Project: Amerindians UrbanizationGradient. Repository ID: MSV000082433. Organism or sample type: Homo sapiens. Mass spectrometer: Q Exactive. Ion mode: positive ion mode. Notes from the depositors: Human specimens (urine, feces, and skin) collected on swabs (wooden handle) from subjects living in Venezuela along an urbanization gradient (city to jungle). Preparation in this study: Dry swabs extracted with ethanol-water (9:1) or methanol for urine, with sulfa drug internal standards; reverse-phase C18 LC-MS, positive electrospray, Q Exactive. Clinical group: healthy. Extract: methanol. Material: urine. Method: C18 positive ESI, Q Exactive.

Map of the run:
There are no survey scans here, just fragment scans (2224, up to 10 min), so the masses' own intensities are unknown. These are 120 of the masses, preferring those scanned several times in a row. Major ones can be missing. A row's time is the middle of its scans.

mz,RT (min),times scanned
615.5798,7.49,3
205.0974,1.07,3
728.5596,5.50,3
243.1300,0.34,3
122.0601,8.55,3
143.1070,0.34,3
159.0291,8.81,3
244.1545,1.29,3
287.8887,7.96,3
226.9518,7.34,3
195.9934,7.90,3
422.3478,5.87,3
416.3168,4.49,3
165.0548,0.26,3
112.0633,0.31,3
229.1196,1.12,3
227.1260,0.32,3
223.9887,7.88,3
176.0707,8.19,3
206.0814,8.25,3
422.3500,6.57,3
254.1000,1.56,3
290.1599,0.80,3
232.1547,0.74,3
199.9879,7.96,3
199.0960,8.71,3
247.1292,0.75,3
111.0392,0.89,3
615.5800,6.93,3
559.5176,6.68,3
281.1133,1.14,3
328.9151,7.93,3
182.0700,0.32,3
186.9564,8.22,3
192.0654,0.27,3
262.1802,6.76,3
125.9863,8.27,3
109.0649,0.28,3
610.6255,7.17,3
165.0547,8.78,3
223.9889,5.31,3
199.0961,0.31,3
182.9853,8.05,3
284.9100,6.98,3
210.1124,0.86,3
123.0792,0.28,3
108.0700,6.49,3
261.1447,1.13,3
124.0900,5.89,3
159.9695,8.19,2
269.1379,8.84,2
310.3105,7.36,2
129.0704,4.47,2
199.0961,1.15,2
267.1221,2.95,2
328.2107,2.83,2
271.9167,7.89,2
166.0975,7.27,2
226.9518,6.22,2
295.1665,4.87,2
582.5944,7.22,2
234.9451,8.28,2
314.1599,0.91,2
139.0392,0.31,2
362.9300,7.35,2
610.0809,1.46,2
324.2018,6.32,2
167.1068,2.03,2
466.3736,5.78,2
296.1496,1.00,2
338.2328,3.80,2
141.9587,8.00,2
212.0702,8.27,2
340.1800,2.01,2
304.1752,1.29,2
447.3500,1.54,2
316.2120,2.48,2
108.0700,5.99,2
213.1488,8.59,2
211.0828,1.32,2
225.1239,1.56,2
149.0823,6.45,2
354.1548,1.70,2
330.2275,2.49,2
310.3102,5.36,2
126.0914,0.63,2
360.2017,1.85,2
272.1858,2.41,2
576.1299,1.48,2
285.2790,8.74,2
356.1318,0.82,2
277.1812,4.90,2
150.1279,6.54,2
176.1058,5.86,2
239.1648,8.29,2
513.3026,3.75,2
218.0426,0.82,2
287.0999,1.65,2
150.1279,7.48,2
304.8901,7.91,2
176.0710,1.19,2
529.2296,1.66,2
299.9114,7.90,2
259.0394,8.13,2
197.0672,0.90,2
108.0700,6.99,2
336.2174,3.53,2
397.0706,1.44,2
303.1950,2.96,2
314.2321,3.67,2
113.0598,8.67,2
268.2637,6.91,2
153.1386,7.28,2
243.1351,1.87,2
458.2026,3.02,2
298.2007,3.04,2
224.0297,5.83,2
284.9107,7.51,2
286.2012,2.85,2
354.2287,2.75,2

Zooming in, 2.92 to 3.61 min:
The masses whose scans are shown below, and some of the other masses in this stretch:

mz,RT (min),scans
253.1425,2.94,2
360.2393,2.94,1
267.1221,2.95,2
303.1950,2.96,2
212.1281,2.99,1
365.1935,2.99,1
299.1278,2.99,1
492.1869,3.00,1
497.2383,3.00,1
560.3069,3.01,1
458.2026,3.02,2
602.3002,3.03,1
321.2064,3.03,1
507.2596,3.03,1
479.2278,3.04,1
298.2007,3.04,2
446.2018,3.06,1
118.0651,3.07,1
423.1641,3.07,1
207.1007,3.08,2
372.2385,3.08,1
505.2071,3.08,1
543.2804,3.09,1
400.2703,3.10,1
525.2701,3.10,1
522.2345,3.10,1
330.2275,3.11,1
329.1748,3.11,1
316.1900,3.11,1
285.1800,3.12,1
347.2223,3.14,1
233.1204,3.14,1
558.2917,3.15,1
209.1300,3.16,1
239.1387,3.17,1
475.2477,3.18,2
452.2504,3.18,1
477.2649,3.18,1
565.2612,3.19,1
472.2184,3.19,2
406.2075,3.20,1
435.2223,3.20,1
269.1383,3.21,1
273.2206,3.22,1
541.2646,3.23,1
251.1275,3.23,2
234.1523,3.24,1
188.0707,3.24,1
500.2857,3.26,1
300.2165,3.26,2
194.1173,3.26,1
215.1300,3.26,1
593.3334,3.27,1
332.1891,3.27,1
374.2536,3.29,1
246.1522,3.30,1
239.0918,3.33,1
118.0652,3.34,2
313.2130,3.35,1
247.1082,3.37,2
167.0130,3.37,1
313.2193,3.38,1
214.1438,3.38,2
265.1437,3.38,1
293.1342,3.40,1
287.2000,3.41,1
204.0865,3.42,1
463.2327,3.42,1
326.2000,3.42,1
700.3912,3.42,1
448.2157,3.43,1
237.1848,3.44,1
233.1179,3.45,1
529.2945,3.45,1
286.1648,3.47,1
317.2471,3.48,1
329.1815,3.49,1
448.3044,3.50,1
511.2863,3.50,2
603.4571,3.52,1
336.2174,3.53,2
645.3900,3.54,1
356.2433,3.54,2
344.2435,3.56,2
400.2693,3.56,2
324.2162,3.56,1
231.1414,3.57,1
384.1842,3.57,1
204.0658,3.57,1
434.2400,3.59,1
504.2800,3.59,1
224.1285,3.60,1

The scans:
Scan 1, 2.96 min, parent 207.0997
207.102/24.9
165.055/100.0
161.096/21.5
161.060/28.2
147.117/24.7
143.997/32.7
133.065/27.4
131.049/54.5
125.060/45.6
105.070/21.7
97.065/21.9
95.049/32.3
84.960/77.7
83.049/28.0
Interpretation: Tentative composition C10H16NaO3+. This ion alone may not settle the call.

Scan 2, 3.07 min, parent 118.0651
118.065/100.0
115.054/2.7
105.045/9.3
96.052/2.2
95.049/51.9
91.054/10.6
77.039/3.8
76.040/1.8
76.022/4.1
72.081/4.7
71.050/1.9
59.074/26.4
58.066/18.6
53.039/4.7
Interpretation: Ion formula C8H8N+; adduct and structure open.

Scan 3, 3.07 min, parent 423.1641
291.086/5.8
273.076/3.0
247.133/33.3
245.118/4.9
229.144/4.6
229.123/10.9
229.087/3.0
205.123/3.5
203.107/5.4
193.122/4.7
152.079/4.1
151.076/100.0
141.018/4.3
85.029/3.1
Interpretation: Ion formula C21H27O9+; adduct and structure open. (p = 0.98).
Peaks:
  141.018 C6H5O4+
  151.076 C9H11O2+
  193.122 C12H17O2+
  203.107 C13H15O2+
  229.123 C15H17O2+
  229.144 C12H21O4+
  245.118 C15H17O3+
  247.133 C15H19O3+
  291.086 C15H15O6+

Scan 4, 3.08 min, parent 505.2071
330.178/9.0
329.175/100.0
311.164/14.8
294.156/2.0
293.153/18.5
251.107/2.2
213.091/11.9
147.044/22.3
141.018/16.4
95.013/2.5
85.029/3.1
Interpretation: C26H33O10+; most likely C26H32O10 as [M+H]+. No structure assigned. (p = 0.93).
Peaks:
  141.018 C6H5O4+
  147.044 C9H7O2+
  213.091 C14H13O2+
  293.153 C20H21O2+
  311.164 C20H23O3+
  329.175 C20H25O4+

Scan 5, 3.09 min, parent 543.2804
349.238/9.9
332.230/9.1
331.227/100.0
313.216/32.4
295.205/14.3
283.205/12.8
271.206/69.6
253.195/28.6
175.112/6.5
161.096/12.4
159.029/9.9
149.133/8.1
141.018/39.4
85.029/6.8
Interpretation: C27H43O11+; most likely C27H42O11 as [M+H]+. No structure assigned. (p = 0.91). Class: Steroids and steroid derivatives.
Candidates for C27H42O11 [M+H]+, with the chance of each:
  CC12CCC(OC3OC(C(=O)O)C(O)C(O)C3O)CC1CCC1C2C(=O)CC2(C)C1CCC2(O)C(O)CO (23%)
  Cortolone-3-glucuronide, CC12CC(OC3OC(C(=O)O)C(O)C(O)C3O)CCC1CCC1C2C(=O)CC2(C)C1CCC2(O)C(O)CO (13%)
  CC12CCC(O)CC1CCC1C2C(O)CC2(C)C1CCC2(O)C(=O)COC1OC(C(=O)O)C(O)C(O)C1O (5%)
  other (59%)
Peaks:
  85.029 C4H5O2+
  141.018 C6H5O4+
  149.133 C11H17+
  159.029 C6H7O5+
  161.096 C11H13O+
  175.112 C12H15O+
  253.195 C19H25+
  271.206 C19H27O+
  283.205 C20H27O+
  295.205 C21H27O+
  313.216 C21H29O2+
  331.227 C21H31O3+
  349.238 C21H33O4+

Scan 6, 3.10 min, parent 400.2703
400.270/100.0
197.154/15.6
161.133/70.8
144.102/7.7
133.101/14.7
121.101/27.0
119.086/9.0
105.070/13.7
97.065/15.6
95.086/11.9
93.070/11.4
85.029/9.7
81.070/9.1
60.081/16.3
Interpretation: A weak lead: CAR 14:2;O2, C21H37NO6, [M+H]+. (p = 0.59).
Peaks:
  60.081 C3H10N+
  81.070 C6H9+
  85.029 C4H5O2+
  93.070 C7H9+
  95.086 C7H11+
  97.065 C6H9O+
  105.070 C8H9+
  119.086 C9H11+
  121.101 C9H13+
  133.101 C10H13+
  144.102 C7H14NO2+
  161.133 C12H17+
  197.154 C12H21O2+
  400.270 C21H38NO6+ precursor

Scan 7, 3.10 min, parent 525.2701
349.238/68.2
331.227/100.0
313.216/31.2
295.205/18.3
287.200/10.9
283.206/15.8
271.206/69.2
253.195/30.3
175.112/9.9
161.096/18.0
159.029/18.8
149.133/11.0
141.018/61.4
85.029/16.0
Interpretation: Elutes with scan 5, and together they fit one molecule, C27H42O11, as [M+H]+ there and [M+H-H2O]+ here. Without that clue: Tentatively CC12CC(=O)C3C(CCC4CC(O)CCC43C)C1CCC2C(=O)COC1OC(C(=O)O)C(O)C(O)C1O or a related isomer (C27H40O10, [M+H]+). (p = 0.51). Class: Steroids and steroid derivatives.
Candidates for C27H40O10 [M+H]+, with the chance of each:
  CC12CC(=O)C3C(CCC4CC(O)CCC43C)C1CCC2C(=O)COC1OC(C(=O)O)C(O)C(O)C1O (28%)
  other (72%)
Peaks:
  85.029 C4H5O2+
  141.018 C6H5O4+
  149.133 C11H17+
  159.029 C6H7O5+
  161.096 C11H13O+
  175.112 C12H15O+
  253.195 C19H25+
  271.206 C19H27O+
  283.206 C20H27O+
  287.200 C19H27O2+
  295.205 C21H27O+
  313.216 C21H29O2+
  331.227 C21H31O3+
  349.238 C21H33O4+

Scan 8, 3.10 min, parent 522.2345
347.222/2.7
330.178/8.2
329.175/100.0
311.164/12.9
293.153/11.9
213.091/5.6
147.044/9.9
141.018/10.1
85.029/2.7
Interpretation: Appears at about the same time as scan 4, and the two masses fit one molecule, C26H32O10, as [M+H]+ there and [M+NH4]+ here. The ion is then C26H36NO10+.
Peaks:
  141.018 C6H5O4+
  147.044 C9H7O2+
  213.091 C14H13O2+
  293.153 C20H21O2+
  311.164 C20H23O3+
  329.175 C20H25O4+

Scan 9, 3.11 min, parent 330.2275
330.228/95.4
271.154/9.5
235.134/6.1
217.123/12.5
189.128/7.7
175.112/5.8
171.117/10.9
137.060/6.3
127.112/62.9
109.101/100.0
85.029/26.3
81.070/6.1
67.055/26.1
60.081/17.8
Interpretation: C17H32NO5+; most likely C17H31NO5 as [M+H]+. No structure assigned. (p = 0.86).
Peaks:
  60.081 C3H10N+
  67.055 C5H7+
  81.070 C6H9+
  85.029 C4H5O2+
  109.101 C8H13+
  127.112 C8H15O+
  137.060 C8H9O2+
  171.117 C13H15+
  175.112 C12H15O+
  217.123 C14H17O2+
  235.134 C14H19O3+
  271.154 C14H23O5+ (loss of C3H9N)
  330.228 C17H32NO5+ precursor

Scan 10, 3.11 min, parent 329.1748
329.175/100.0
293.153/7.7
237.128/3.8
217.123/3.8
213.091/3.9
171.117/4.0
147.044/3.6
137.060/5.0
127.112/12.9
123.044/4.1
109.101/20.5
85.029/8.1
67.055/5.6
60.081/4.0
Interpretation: Ion formula C20H25O4+; adduct and structure open. (p = 1.00).
Peaks:
  67.055 C5H7+
  85.029 C4H5O2+
  109.101 C8H13+
  123.044 C7H7O2+
  127.112 C8H15O+
  137.060 C8H9O2+
  147.044 C9H7O2+
  171.117 C13H15+
  213.091 C14H13O2+
  217.123 C14H17O2+
  237.128 C17H17O+ (loss of C3H8O3)
  293.153 C20H21O2+ (loss of 2 H2O)
  329.175 C20H25O4+ precursor

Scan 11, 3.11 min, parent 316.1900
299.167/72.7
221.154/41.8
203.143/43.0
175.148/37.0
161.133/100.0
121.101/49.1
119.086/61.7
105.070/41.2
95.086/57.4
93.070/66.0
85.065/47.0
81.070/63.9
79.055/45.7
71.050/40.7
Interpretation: Tentative composition C19H26NO3+. (p = 0.63).
Peaks:
  71.050 C4H7O+
  79.055 C6H7+
  81.070 C6H9+
  85.065 C5H9O+
  93.070 C7H9+
  95.086 C7H11+
  105.070 C8H9+
  119.086 C9H11+
  121.101 C9H13+
  161.133 C12H17+
  175.148 C13H19+
  203.143 C14H19O+
  221.154 C14H21O2+ (loss of C5H5NO)

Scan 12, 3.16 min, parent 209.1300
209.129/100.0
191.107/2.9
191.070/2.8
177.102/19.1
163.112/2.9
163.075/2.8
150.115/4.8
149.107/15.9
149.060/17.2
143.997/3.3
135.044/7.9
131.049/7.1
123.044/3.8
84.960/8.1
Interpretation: By mass alone: 149.107 C9H13N2+. Formula: undetermined. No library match.

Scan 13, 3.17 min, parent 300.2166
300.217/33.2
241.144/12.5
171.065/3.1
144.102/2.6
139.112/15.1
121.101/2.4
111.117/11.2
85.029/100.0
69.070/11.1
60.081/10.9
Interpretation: Fragments are those of a acylcarnitine. Mass fits CAR 9:1, C16H29NO4, as [M+H]+.
Peaks:
  60.081 C3H10N+
  69.070 C5H9+
  85.029 C4H5O2+
  111.117 C8H15+
  139.112 C9H15O+
  241.144 C13H21O4+ (loss of C3H9N)
  300.217 C16H30NO4+ precursor

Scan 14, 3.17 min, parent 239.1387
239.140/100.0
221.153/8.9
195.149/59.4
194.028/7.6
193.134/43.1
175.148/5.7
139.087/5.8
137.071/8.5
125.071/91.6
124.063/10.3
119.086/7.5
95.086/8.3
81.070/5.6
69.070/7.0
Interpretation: Tentative composition C12H19N2O3+. (p = 0.78).
Peaks:
  69.070 C5H9+
  81.070 C6H9+
  95.086 C7H11+
  119.086 C9H11+
  124.063 C6H8N2O+•
  125.071 C6H9N2O+
  137.071 C7H9N2O+
  139.087 C7H11N2O+
  193.134 C11H17N2O+ (loss of CH2O2)
  195.149 C11H19N2O+ (loss of CO2)
  239.140 C12H19N2O3+ precursor

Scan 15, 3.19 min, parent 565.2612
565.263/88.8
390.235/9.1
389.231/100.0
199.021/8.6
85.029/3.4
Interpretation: C27H42NaO11+; most likely C27H42O11 as [M+Na]+. No structure assigned. (p = 0.99).
Candidates for C27H42O11 [M+Na]+, with the chance of each:
  Cortolone-3-glucuronide, CC12CC(OC3OC(C(=O)O)C(O)C(O)C3O)CCC1CCC1C2C(=O)CC2(C)C1CCC2(O)C(O)CO (21%)
  CC12CCC(O)CC1CCC1C2C(O)CC2(C)C1CCC2(O)C(=O)COC1OC(C(=O)O)C(O)C(O)C1O (11%)
  CC12CCC(OC3OC(C(=O)O)C(O)C(O)C3O)CC1CCC1C2C(O)CC2(C)C1CCC2(O)C(=O)CO (8%)
  CC12CC(=O)C(OC3OC(C(=O)O)C(O)C(O)C3O)CC1CCC1C2C(O)CC2(C)C1CCC2(O)CCO (5%)
  other (55%)
Peaks:
  199.021 C6H8NaO6+
  389.231 C21H34NaO5+
  565.263 C27H42NaO11+ precursor

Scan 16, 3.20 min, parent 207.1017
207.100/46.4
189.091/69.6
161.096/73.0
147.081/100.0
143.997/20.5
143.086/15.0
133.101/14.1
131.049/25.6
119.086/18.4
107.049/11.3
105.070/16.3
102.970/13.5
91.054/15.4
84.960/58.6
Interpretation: Ion formula C12H15O3+; adduct and structure open. May be an in-source fragment. (p = 1.00).
Peaks:
  91.054 C7H7+
  105.070 C8H9+
  107.049 C7H7O+
  119.086 C9H11+ (loss of C3H4O3)
  131.049 C9H7O+ (loss of C3H8O2)
  133.101 C10H13+ (loss of C2H2O3)
  143.086 C11H11+ (loss of CH2O2 + H2O)
  147.081 C10H11O+ (loss of C2H4O2)
  161.096 C11H13O+ (loss of CH2O2)
  189.091 C12H13O2+ (loss of H2O)
  207.100 C12H15O3+ precursor

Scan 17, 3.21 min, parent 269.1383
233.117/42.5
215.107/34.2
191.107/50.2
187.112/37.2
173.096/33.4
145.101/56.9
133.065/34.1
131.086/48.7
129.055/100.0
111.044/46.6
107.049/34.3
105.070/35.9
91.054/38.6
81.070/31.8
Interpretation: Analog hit: Verrucarol | CC1=CC2OC3CC(O)C(C)(C2(CO)CC1)C31CO1 | [M+H]+ | delta +1.9793 | +O -CH2. Likely C14H20O5, observed as [M+H]+. The scaffold is a hypothesis.
Peaks:
  81.070 C6H9+
  91.054 C7H7+
  105.070 C8H9+
  107.049 C7H7O+
  111.044 C6H7O2+
  129.055 C6H9O3+
  131.086 C10H11+
  133.065 C9H9O+
  145.101 C11H13+
  173.096 C12H13O+
  187.112 C13H15O+
  191.107 C12H15O2+ (loss of C2H6O3)
  215.107 C14H15O2+ (loss of 3 H2O)
  233.117 C14H17O3+ (loss of 2 H2O)

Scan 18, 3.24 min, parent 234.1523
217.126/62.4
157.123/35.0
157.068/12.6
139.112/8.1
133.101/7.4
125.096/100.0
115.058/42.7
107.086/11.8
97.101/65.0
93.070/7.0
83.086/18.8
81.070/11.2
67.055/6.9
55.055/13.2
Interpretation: Ion formula C11H24NO2S+; adduct and structure open. (p = 0.93).
Peaks:
  55.055 C4H7+
  67.055 C5H7+
  81.070 C6H9+
  83.086 C6H11+
  93.070 C7H9+
  97.101 C7H13+
  107.086 C8H11+
  115.058 C6H11S+
  125.096 C8H13O+
  133.101 C10H13+
  139.112 C9H15O+
  157.068 C8H13OS+
  157.123 C9H17O2+ (loss of C2H7NS)
  217.126 C11H21O2S+ (loss of NH3)

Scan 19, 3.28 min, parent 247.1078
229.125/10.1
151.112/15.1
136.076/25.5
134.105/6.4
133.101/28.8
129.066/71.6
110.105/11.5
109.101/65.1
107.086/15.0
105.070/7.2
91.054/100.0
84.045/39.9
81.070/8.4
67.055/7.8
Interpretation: C13H15N2O3+; most likely C13H14N2O3 as [M+H]+. No structure assigned. (p = 0.85). Class: Carboxylic acids and derivatives.
Candidates, with the chance of each:
  Antineoplaston A10, O=C1CCC(NC(=O)Cc2ccccc2)C(=O)N1 as [M+H]+ (41%)
  Phenylacetylglutamine, NC(=O)CCC(NC(=O)Cc1ccccc1)C(=O)O as [M+H-H2O]+ (39%)
  other (20%)
Peaks:
  67.055 C5H7+
  81.070 C6H9+
  84.045 C4H6NO+
  91.054 C7H7+
  105.070 C8H9+
  107.086 C8H11+
  129.066 C5H9N2O2+
  133.101 C10H13+
  136.076 C8H10NO+
  151.112 C10H15O+ (loss of C3N2O2)

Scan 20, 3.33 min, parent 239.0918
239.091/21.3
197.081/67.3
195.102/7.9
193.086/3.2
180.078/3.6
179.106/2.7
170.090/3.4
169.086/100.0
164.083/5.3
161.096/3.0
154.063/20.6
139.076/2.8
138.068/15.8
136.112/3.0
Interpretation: Ion formula C12H15O5+; adduct and structure open. (p = 0.99).
Peaks:
  138.068 C8H10O2+•
  154.063 C8H10O3+•
  169.086 C9H13O3+ (loss of C3H2O2)
  195.102 C11H15O3+ (loss of CO2)
  197.081 C10H13O4+ (loss of C2H2O)
  239.091 C12H15O5+ precursor

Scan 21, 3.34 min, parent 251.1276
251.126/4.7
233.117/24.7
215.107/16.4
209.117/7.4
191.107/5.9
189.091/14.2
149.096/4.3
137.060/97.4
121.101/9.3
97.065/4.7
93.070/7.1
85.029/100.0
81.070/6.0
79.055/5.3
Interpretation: Ion formula C14H19O4+; adduct and structure open. (p = 1.00).
Peaks:
  79.055 C6H7+
  81.070 C6H9+
  85.029 C4H5O2+
  93.070 C7H9+
  97.065 C6H9O+
  121.101 C9H13+
  137.060 C8H9O2+
  149.096 C10H13O+
  189.091 C12H13O2+ (loss of C2H6O2)
  191.107 C12H15O2+ (loss of C2H4O2)
  209.117 C12H17O3+ (loss of C2H2O)
  215.107 C14H15O2+ (loss of 2 H2O)
  233.117 C14H17O3+ (loss of H2O)
  251.126 C14H19O4+ precursor

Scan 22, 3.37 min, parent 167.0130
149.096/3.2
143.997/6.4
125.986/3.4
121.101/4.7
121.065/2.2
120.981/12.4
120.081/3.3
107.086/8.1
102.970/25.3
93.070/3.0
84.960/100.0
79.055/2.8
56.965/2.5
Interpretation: Likely inorganic or metal-containing ion. (p = 0.80)

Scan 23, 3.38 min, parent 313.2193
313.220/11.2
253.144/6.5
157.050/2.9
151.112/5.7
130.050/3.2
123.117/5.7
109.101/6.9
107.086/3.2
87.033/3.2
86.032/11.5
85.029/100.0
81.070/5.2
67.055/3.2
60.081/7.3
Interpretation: By mass alone: 123.117 C9H15+, 109.101 C8H13+, 85.029 C4H5O2+, 81.070 C6H9+, 60.081 C3H10N+. Possible markers: 85.029 (the acylcarnitine marker). Formula: undetermined. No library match.

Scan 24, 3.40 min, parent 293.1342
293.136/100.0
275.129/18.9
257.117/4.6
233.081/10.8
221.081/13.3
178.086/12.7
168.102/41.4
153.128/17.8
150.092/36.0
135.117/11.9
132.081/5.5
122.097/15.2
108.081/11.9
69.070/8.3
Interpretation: Tentative composition C14H22NaO5+. This scan alone may not settle the call. Some main peaks are unassigned, so the spectrum may be mixed.

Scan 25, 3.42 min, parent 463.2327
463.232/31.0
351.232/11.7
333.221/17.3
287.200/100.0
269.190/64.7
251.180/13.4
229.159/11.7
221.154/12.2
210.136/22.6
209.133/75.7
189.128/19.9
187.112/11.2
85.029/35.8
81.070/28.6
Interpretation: C25H35O8+; most likely C25H34O8 as [M+H]+. No structure assigned. (p = 0.75).
Candidates for C25H34O8 [M+H]+, with the chance of each:
  6-dehydrotestosterone 17-glucosiduronic acid, CC12CCC(=O)C=C1C=CC1C2CCC2(C)C(OC3OC(C(=O)O)C(O)C(O)C3O)CCC12 (7%)
  CC12CCC3C(CC=C4C=C(OC5OC(C(=O)O)C(O)C(O)C5O)CCC43C)C1CCC2=O (5%)
  other (88%)
Peaks:
  81.070 C6H9+
  85.029 C4H5O2+
  187.112 C13H15O+
  189.128 C13H17O+
  209.133 C16H17+
  221.154 C14H21O2+
  229.159 C16H21O+
  251.180 C19H23+
  269.190 C19H25O+
  287.200 C19H27O2+
  333.221 C24H29O+
  351.232 C24H31O2+
  463.232 C25H35O8+ precursor

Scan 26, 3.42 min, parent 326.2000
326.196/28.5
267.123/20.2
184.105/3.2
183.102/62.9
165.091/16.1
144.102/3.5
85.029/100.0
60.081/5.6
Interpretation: By mass alone: 85.029 C4H5O2+, 60.081 C3H10N+. Possible markers: 85.029 (the acylcarnitine marker). Ranked ion formulas (unconfirmed): C14H32NO5S+ 0.09. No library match.

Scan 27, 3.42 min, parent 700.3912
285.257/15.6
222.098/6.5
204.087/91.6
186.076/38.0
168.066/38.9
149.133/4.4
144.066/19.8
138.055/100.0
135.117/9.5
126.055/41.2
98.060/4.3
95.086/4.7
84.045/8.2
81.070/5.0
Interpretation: Ion formula C35H58NO13+; adduct and structure open. (p = 0.92). Class: Steroids and steroid derivatives.
Peaks:
  81.070 C6H9+
  84.045 C4H6NO+
  95.086 C7H11+
  98.060 C5H8NO+
  126.055 C6H8NO2+
  135.117 C10H15+
  138.055 C7H8NO2+
  144.066 C6H10NO3+
  149.133 C11H17+
  168.066 C8H10NO3+
  186.076 C8H12NO4+
  204.087 C8H14NO5+
  222.098 C8H16NO6+
  285.257 C21H33+

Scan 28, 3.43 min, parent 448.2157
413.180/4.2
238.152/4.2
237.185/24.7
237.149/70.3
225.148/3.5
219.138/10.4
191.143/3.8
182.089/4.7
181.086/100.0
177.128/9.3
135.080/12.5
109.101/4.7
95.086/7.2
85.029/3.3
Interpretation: Tentative composition C20H34NO10+. (p = 0.57).
Peaks:
  95.086 C7H11+
  109.101 C8H13+
  135.080 C9H11O+
  177.128 C12H17O+
  181.086 C10H13O3+
  219.138 C14H19O2+
  237.149 C14H21O3+
  237.185 C15H25O2+
  413.180 C20H29O9+ (loss of H2O + NH3)

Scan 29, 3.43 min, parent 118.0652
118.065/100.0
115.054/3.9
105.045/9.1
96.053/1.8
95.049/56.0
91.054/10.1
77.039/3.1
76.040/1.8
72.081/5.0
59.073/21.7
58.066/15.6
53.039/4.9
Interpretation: Ion formula C8H8N+; adduct and structure open.

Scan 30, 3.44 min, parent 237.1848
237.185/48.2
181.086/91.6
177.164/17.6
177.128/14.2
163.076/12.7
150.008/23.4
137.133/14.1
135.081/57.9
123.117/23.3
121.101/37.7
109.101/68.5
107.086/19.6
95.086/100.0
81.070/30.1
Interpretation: C15H25O2+; most likely C15H24O2 as [M+H]+. No structure assigned. (p = 0.71).
Candidates for C15H24O2 [M+H]+, with the chance of each:
  farnesoic acid, CC(C)=CCCC(C)=CCCC(C)=CC(=O)O (8%)
  Sanghuanglin, C=C1CCCC(C)(C)C1CCC(C)=CC(=O)O (5%)
  other (87%)
Peaks:
  81.070 C6H9+
  95.086 C7H11+
  107.086 C8H11+
  109.101 C8H13+
  121.101 C9H13+
  123.117 C9H15+
  135.081 C9H11O+
  137.133 C10H17+
  177.128 C12H17O+ (loss of C3H8O)
  177.164 C13H21+ (loss of C2H4O2)
  237.185 C15H25O2+ precursor

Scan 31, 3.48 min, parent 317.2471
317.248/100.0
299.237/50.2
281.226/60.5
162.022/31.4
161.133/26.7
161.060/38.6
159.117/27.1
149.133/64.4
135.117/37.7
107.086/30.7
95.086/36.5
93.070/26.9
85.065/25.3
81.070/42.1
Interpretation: Formula C21H32O2, ion [M+H]+. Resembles pregnenolone (CC(=O)C1CCC2C3CC=C4CC(O)CCC4(C)C3CCC12C) but not peak for peak; possibly an isomer. (Steroids and steroid derivatives).
Peaks:
  81.070 C6H9+
  85.065 C5H9O+
  93.070 C7H9+
  95.086 C7H11+
  107.086 C8H11+
  135.117 C10H15+
  149.133 C11H17+
  159.117 C12H15+
  161.133 C12H17+
  281.226 C21H29+ (loss of 2 H2O)
  299.237 C21H31O+ (loss of H2O)
  317.248 C21H33O2+ precursor

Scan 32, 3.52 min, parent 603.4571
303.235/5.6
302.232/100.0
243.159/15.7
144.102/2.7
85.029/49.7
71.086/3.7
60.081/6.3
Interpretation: Ion formula C32H63N2O8+; adduct and structure open. (p = 0.97). Class: Fatty Acyls.
Peaks:
  60.081 C3H10N+
  85.029 C4H5O2+
  243.159 C13H23O4+
  302.232 C16H32NO4+

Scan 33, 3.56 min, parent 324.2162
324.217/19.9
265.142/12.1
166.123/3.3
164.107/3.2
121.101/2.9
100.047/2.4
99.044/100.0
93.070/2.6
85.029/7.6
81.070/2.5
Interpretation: Ion formula C18H30NO4+; adduct and structure open. (p = 1.00).
Peaks:
  85.029 C4H5O2+
  99.044 C5H7O2+
  324.217 C18H30NO4+ precursor

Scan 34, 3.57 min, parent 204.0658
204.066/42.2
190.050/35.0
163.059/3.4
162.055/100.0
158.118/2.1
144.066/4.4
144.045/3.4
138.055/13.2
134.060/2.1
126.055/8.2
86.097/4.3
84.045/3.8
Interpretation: C11H10NO3+; most likely C11H9NO3 as [M+H]+. No structure assigned. (p = 0.94).
Candidates for C11H9NO3 [M+H]+, with the chance of each:
  methyl 4-oxo-1H-quinoline-2-carboxylate, COC(=O)c1cc(=O)c2ccccc2[nH]1 (25%)
  other (75%)
Peaks:
  138.055 C7H8NO2+ (loss of C4H2O)
  162.055 C9H8NO2+ (loss of C2H2O)
  190.050 C10H8NO3+ (loss of CH2)
  204.066 C11H10NO3+ precursor

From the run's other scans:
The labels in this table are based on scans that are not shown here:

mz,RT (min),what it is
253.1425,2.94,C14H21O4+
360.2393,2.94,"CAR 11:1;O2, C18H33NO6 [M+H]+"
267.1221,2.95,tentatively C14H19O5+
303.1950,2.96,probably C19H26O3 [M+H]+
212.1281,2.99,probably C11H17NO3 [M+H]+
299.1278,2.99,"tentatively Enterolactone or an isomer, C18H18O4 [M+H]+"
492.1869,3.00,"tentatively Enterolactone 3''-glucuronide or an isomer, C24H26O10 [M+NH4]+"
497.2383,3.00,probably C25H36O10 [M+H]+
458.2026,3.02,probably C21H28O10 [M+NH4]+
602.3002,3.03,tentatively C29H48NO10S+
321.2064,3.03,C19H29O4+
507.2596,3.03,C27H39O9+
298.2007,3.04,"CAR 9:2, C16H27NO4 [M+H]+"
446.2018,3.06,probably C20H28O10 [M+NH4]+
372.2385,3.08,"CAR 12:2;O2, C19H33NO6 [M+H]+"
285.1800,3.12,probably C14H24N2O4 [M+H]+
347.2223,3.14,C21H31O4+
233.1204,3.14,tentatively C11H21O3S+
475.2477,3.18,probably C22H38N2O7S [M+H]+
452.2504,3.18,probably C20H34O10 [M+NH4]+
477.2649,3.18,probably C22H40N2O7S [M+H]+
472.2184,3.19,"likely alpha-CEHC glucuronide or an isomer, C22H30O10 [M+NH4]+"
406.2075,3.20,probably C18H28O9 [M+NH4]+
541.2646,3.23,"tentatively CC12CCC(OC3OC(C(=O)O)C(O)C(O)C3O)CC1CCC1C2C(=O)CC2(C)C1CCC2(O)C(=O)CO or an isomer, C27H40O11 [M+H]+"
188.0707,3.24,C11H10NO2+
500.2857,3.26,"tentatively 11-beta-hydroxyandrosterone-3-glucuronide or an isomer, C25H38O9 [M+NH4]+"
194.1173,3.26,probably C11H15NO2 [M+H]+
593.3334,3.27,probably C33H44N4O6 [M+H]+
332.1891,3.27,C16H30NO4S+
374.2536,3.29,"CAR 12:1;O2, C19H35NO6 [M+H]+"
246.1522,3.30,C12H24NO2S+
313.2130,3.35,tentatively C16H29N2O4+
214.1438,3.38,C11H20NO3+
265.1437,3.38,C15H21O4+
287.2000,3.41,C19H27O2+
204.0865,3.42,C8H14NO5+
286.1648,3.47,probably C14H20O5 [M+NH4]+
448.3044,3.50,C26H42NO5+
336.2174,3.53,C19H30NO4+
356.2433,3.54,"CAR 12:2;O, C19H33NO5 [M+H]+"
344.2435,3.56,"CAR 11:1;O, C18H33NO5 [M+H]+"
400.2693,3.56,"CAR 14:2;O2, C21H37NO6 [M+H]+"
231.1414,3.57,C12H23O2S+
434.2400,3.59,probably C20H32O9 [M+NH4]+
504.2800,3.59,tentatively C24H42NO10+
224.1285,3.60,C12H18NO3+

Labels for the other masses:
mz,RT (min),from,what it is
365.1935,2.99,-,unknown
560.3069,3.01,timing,probably [M+NH4]+ of the molecule that gives 543.2804 (C27H42O11)
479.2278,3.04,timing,probably [M+H-H2O]+ of the molecule that gives 497.2383 (C25H36O10)
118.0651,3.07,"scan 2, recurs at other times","probably C8H8N+ (perhaps background, or a peak's tail)"
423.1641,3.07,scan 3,C21H27O9+
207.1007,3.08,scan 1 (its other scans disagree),tentatively C10H16NaO3+
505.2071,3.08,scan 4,probably C26H32O10 [M+H]+
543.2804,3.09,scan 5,probably C27H42O11 [M+H]+
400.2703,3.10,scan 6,"tentatively CAR 14:2;O2, C21H37NO6 [M+H]+"
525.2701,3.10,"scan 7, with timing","tentatively CC12CC(=O)C3C(CCC4CC(O)CCC43C)C1CCC2C(=O)COC1OC(C(=O)O)C(O)C(O)C1O or an isomer, C27H40O10 [M+H]+, though it may just be [M+H-H2O]+ of the molecule that gives 543.2804 (C27H42O11)"
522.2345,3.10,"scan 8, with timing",probably [M+NH4]+ of the molecule that gives 505.2071 (C26H32O10)
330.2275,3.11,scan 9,probably C17H31NO5 [M+H]+
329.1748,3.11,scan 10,C20H25O4+
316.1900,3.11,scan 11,tentatively C19H26NO3+
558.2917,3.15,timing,probably [M+NH4]+ of the molecule that gives 541.2646 (C27H40O11)
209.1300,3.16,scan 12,unknown
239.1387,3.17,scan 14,tentatively C12H19N2O3+
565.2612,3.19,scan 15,probably C27H42O11 [M+Na]+
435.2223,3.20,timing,probably [M+H]+ of the molecule that gives 452.2504 (C20H34O10)
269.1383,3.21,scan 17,probably C14H20O5 [M+H]+
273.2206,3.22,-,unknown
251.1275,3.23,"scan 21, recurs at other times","C14H19O4+ (perhaps background, or a peak's tail)"
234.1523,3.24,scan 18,C11H24NO2S+
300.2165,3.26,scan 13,"CAR 9:1, C16H29NO4 [M+H]+"
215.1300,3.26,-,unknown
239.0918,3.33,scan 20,C12H15O5+
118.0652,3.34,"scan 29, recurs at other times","probably C8H8N+ (perhaps background, or a peak's tail)"
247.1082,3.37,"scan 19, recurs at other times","probably C13H14N2O3 [M+H]+ (perhaps background, or a peak's tail)"
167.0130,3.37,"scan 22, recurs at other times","probably an inorganic or metal-containing ion (perhaps background, or a peak's tail)"
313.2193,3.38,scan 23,unknown
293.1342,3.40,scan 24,tentatively C14H22NaO5+ (the spectrum may be mixed)
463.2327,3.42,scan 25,probably C25H34O8 [M+H]+
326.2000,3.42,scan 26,unknown
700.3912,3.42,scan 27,C35H58NO13+
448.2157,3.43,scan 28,tentatively C20H34NO10+
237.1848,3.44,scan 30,probably C15H24O2 [M+H]+
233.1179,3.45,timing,probably [M+H-2H2O]+ of the molecule that gives 286.1648 (C14H20O5)
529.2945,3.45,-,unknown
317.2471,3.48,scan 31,"tentatively pregnenolone or an isomer, C21H32O2 [M+H]+"
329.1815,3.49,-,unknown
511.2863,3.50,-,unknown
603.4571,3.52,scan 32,C32H63N2O8+
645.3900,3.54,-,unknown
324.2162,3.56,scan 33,C18H30NO4+
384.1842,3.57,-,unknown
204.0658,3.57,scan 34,probably C11H9NO3 [M+H]+

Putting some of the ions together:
- At 3.00 min, 2 masses probably come from one molecule, C25H36O10: 497.2383 [M+H]+ and 479.2278 [M+H-H2O]+.
- At 3.08 min, 2 masses probably come from one molecule, C26H32O10: 505.2071 [M+H]+ and 522.2345 [M+NH4]+.
- At 3.09 min, 2 masses probably come from one molecule, C27H42O11: 543.2804 [M+H]+ and 560.3069 [M+NH4]+.
- At 3.18 min, 2 masses probably come from one molecule, C20H34O10: 452.2504 [M+NH4]+ and 435.2223 [M+H]+.
- At 3.23 min, 2 masses probably come from one molecule, tentatively CC12CCC(OC3OC(C(=O)O)C(O)C(O)C3O)CC1CCC1C2C(=O)CC2(C)C1CCC2(O)C(=O)CO or an isomer (C27H40O11): 541.2646 [M+H]+ and 558.2917 [M+NH4]+.
- At 3.47 min, 2 masses probably come from one molecule, C14H20O5: 286.1648 [M+NH4]+ and 233.1179 [M+H-2H2O]+.